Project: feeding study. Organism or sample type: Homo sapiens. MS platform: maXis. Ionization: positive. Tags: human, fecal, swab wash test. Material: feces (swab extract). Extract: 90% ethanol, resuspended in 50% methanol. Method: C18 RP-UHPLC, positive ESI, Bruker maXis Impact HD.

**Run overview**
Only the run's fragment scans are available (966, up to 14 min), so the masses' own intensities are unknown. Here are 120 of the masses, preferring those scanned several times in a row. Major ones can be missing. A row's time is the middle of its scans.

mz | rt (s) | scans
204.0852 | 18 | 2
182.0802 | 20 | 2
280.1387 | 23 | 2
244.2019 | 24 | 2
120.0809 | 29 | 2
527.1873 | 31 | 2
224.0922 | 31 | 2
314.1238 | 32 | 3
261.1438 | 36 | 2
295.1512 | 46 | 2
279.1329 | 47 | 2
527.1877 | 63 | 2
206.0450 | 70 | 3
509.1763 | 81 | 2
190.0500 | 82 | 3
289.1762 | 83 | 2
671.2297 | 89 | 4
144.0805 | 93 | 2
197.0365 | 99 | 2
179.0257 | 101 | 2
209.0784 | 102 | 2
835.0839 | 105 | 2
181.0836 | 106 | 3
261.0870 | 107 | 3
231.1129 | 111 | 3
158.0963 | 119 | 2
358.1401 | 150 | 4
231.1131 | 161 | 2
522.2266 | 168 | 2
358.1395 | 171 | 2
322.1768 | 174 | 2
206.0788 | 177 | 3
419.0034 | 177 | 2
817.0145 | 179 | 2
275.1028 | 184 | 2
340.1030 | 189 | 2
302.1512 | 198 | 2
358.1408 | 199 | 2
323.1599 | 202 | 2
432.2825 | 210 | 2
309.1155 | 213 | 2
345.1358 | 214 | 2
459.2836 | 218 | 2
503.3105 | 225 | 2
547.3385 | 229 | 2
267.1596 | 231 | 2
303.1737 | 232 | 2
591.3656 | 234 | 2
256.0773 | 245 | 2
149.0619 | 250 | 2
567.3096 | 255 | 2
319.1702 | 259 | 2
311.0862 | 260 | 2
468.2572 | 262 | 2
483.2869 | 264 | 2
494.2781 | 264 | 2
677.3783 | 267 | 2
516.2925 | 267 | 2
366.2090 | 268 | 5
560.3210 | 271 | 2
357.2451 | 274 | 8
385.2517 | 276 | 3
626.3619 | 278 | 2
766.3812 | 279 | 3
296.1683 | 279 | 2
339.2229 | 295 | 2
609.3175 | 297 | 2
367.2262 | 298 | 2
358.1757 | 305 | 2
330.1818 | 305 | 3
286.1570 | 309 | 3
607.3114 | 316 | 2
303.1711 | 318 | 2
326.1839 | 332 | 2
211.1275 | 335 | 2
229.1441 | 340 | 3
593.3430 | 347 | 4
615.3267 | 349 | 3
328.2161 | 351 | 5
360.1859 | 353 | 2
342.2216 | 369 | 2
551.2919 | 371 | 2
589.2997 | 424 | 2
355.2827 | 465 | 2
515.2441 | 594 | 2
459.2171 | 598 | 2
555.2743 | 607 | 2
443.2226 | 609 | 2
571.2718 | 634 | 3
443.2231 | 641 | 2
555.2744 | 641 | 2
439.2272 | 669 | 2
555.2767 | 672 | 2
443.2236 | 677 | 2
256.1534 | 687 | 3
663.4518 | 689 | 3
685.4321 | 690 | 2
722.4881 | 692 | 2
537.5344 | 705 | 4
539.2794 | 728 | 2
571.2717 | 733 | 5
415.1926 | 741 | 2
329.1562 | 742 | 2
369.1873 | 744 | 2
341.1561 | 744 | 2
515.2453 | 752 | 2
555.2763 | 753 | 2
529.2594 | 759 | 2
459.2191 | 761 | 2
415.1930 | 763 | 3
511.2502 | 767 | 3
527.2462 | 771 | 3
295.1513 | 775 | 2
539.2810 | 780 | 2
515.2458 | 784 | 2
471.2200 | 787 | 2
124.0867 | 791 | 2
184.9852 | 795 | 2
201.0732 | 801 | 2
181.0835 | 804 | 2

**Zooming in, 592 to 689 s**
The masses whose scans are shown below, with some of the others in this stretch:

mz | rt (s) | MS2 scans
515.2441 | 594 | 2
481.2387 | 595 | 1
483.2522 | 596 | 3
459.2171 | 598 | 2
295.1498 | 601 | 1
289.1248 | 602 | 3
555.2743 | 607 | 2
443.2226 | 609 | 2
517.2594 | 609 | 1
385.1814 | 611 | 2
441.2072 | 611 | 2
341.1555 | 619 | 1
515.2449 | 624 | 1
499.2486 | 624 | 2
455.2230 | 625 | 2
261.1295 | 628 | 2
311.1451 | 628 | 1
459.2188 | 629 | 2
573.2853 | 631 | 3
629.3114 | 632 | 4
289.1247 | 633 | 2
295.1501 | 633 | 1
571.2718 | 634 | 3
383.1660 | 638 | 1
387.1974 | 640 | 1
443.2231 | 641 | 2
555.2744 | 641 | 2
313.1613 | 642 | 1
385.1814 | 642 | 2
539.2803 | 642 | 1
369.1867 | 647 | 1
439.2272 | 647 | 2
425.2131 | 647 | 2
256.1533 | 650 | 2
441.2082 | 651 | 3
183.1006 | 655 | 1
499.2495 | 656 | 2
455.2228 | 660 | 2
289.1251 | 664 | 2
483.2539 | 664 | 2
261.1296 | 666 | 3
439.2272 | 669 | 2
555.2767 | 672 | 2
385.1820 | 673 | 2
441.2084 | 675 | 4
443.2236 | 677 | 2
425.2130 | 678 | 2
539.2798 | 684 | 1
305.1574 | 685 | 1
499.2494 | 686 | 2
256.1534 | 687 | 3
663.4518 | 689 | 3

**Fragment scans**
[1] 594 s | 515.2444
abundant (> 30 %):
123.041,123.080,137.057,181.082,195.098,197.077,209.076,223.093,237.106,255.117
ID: Best ion formula, uncertain: C21H35N6O9+. The call may need more than this one scan.
Peak assignments:
123.080: C8H11O+

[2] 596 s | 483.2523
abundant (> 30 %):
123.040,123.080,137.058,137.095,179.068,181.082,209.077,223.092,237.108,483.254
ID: Unassigned.

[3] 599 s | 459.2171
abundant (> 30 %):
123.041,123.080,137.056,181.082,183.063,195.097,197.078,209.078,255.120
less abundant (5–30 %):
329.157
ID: Reads as magnesium adduct ion (MgC16H38N3O8Cl+).

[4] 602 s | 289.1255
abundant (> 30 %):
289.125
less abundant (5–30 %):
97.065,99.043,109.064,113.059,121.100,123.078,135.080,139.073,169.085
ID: Formula candidates: C11H22NaO7+, score 0.14.

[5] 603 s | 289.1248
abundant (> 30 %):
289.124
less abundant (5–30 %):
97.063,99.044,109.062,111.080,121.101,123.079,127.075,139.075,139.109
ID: Mass differences fit C6H12O6 to 109.062. By mass alone: 121.101 C9H13+. Formula candidates: C11H22NaO7+, score 0.11.

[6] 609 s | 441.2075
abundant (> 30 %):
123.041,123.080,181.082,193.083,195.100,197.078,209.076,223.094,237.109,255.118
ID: Best ion formula, uncertain: C20H34NaO9+. A better scan would help confirm this.
Peak assignments:
123.080: C8H11O+
193.083: C9H14NaO3+
195.100: C9H16NaO3+
197.078: C8H14NaO4+
223.094: C10H16NaO4+
237.109: C11H18NaO4+
255.118: C11H20NaO5+ (loss of C9H14O4)

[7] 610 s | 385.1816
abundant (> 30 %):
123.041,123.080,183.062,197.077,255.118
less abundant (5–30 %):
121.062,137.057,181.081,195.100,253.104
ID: Unassigned.

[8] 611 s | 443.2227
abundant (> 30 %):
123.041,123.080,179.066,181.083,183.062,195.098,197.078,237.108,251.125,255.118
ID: Likely formula C20H36O9 ([M+Na]+, ion C20H36NaO9+).
Peak assignments:
123.080: C8H11O+
181.083: C8H14NaO3+
183.062: C7H12NaO4+
195.098: C9H16NaO3+
197.078: C8H14NaO4+
237.108: C11H18NaO4+
251.125: C12H20NaO4+ (loss of C8H16O5)

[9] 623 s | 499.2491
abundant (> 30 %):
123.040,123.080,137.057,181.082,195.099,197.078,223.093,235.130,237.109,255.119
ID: No confident match or formula.

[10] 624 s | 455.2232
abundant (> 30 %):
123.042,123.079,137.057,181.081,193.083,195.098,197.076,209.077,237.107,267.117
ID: Likely formula C21H36O9 ([M+Na]+, ion C21H36NaO9+). A better scan would help confirm this.
Peak assignments:
137.057: C6H10NaO2+
193.083: C9H14NaO3+
195.098: C9H16NaO3+
209.077: C9H14NaO4+

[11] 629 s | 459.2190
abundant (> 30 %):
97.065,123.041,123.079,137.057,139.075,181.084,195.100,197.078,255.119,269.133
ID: Best ion formula, uncertain: C20H36NaO10+. This ion alone may not settle the call.
Peak assignments:
97.065: C6H9O+
123.079: C8H11O+
137.057: C6H10NaO2+
139.075: C8H11O2+
195.100: C9H16NaO3+
197.078: C8H14NaO4+
255.119: C11H20NaO5+

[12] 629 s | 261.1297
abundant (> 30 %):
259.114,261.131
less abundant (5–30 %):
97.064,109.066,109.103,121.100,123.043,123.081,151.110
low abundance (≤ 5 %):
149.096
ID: By mass alone: 109.066 C7H9O+. Formula candidates: C16H21OS+, score 0.19.

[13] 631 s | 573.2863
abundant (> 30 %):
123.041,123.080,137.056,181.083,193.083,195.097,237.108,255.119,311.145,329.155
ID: Not annotated.

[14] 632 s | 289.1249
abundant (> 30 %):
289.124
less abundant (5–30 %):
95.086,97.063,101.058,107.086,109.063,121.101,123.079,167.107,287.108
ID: By mass alone: 121.101 C9H13+, 107.086 C8H11+, 95.086 C7H11+. Formula candidates: C11H22NaO7+, score 0.13.

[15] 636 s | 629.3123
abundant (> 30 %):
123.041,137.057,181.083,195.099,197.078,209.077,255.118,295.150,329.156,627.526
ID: Formula candidates: C29H50NaO13+, score 0.09.

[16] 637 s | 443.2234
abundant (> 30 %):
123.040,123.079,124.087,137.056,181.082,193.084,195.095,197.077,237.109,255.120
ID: Best ion formula, uncertain: C20H36NaO9+. A better scan would help confirm this.
Peak assignments:
123.079: C8H11O+
137.056: C6H10NaO2+
193.084: C9H14NaO3+
197.077: C8H14NaO4+
237.109: C11H18NaO4+
255.120: C11H20NaO5+ (loss of C9H16O4)

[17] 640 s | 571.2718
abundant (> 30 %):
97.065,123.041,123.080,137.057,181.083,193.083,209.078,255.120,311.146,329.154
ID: No annotation.

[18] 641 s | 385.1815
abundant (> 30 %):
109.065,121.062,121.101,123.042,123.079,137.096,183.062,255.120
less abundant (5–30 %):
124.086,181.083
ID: By mass alone: 121.101 C9H13+, 109.065 C7H9O+.

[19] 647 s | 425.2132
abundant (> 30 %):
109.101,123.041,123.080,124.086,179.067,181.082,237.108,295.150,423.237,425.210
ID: Unassigned.

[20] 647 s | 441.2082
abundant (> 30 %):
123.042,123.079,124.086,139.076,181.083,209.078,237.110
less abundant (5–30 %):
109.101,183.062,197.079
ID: By mass alone: 109.101 C8H13+. Formula candidates: C20H34NaO9+, score 0.10.

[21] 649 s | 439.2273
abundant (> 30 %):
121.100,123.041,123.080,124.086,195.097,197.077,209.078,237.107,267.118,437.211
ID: Unknown.

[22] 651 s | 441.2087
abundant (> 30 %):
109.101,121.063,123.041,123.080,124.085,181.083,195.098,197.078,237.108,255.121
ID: By mass alone: 109.101 C8H13+. Formula candidates: C20H34NaO9+, score 0.15.

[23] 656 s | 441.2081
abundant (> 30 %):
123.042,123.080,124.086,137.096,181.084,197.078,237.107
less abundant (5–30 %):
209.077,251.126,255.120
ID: Not annotated.

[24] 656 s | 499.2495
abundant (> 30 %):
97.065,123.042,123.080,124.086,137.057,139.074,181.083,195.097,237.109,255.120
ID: Best ion formula, uncertain: C23H40NaO10+.
Peak assignments:
97.065: C6H9O+
123.080: C8H11O+
137.057: C6H10NaO2+
139.074: C6H12NaO2+
181.083: C8H14NaO3+
237.109: C11H18NaO4+
255.120: C11H20NaO5+

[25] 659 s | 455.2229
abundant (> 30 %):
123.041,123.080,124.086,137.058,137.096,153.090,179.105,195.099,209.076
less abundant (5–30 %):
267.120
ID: Unknown.

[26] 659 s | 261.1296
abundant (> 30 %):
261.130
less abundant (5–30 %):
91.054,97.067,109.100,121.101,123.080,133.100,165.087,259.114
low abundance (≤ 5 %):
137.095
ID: By mass alone: 121.101 C9H13+, 91.054 C7H7+. Formula candidates: C16H21OS+, score 0.18.

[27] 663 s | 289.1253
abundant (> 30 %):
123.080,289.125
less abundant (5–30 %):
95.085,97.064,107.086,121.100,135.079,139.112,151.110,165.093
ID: By mass alone: 107.086 C8H11+, 95.085 C7H11+.

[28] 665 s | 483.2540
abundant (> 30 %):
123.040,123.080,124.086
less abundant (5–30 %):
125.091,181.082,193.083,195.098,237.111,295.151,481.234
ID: Not annotated.

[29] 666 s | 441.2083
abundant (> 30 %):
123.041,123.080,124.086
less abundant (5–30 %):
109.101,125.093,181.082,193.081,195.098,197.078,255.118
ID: Unknown.

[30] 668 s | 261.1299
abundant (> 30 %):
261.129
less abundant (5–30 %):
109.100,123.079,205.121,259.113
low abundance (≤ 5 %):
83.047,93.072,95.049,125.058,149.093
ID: No confident match or formula.

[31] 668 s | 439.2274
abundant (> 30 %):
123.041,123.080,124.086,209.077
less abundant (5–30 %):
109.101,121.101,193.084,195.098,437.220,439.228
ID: By mass alone: 121.101 C9H13+, 109.101 C8H13+.

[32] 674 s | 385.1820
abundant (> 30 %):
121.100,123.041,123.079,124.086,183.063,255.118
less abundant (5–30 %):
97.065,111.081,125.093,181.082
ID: No annotation.

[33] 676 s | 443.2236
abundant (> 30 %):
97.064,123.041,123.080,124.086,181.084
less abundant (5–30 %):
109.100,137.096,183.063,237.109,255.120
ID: Unassigned.

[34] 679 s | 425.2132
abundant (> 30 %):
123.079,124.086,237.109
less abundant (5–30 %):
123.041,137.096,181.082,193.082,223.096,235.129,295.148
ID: Formula candidates: C20H34NaO8+, score 0.09.

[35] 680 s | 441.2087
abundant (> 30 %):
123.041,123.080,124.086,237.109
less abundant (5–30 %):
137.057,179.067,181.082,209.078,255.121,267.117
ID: Unknown.

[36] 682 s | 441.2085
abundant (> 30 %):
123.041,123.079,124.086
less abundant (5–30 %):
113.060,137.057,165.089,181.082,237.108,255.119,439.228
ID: Not annotated.

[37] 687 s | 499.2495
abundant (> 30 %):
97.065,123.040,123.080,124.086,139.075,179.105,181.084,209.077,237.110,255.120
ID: Best ion formula, uncertain: C23H40NaO10+.
Peak assignments:
97.065: C6H9O+
123.080: C8H11O+
139.075: C8H11O2+
179.105: C9H16NaO2+
181.084: C8H14NaO3+
209.077: C9H14NaO4+
237.110: C11H18NaO4+
255.120: C11H20NaO5+

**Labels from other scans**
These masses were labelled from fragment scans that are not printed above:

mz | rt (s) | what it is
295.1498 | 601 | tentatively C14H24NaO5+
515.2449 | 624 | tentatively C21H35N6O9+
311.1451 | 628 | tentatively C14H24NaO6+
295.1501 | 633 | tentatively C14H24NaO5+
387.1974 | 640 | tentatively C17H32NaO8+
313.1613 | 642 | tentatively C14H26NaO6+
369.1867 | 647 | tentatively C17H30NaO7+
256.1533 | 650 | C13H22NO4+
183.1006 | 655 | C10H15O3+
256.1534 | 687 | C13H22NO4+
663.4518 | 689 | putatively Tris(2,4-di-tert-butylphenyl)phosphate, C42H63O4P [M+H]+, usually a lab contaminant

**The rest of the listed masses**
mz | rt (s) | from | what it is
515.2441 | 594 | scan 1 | tentatively C21H35N6O9+
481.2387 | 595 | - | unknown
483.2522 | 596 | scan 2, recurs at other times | unknown (perhaps background, or a peak's tail)
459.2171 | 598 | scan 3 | probably a magnesium adduct ion
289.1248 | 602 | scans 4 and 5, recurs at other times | unknown (perhaps background, or a peak's tail)
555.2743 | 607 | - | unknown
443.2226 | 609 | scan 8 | probably C20H36O9 [M+Na]+
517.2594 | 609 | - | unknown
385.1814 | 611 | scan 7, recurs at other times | unknown (perhaps background, or a peak's tail)
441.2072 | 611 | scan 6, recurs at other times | tentatively C20H34NaO9+ (perhaps background, or a peak's tail)
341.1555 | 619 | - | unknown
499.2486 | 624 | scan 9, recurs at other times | unknown (perhaps background, or a peak's tail)
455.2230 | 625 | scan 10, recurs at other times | probably C21H36O9 [M+Na]+ (perhaps background, or a peak's tail)
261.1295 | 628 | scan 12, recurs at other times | unknown (perhaps background, or a peak's tail)
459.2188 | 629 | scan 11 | tentatively C20H36NaO10+
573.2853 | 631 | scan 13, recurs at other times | unknown (perhaps background, or a peak's tail)
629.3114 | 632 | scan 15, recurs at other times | unknown (perhaps background, or a peak's tail)
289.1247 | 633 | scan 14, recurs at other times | unknown (perhaps background, or a peak's tail)
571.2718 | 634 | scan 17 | unknown
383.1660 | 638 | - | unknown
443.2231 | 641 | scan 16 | tentatively C20H36NaO9+
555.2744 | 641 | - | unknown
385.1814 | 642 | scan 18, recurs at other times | unknown (perhaps background, or a peak's tail)
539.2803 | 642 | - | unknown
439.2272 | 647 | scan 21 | unknown
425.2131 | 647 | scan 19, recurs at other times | unknown (perhaps background, or a peak's tail)
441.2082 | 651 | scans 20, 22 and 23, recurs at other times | unknown (perhaps background, or a peak's tail)
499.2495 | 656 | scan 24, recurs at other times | tentatively C23H40NaO10+ (perhaps background, or a peak's tail)
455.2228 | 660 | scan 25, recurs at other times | unknown (perhaps background, or a peak's tail)
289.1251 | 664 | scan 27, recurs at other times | unknown (perhaps background, or a peak's tail)
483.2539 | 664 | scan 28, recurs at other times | unknown (perhaps background, or a peak's tail)
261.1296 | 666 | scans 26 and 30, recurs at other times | unknown (perhaps background, or a peak's tail)
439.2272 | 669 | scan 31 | unknown
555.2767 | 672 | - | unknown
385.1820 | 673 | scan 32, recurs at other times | unknown (perhaps background, or a peak's tail)
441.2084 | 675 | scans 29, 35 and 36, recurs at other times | unknown (perhaps background, or a peak's tail)
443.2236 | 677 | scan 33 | unknown
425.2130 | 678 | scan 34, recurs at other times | unknown (perhaps background, or a peak's tail)
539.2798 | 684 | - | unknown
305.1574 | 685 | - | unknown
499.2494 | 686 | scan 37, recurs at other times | tentatively C23H40NaO10+ (perhaps background, or a peak's tail)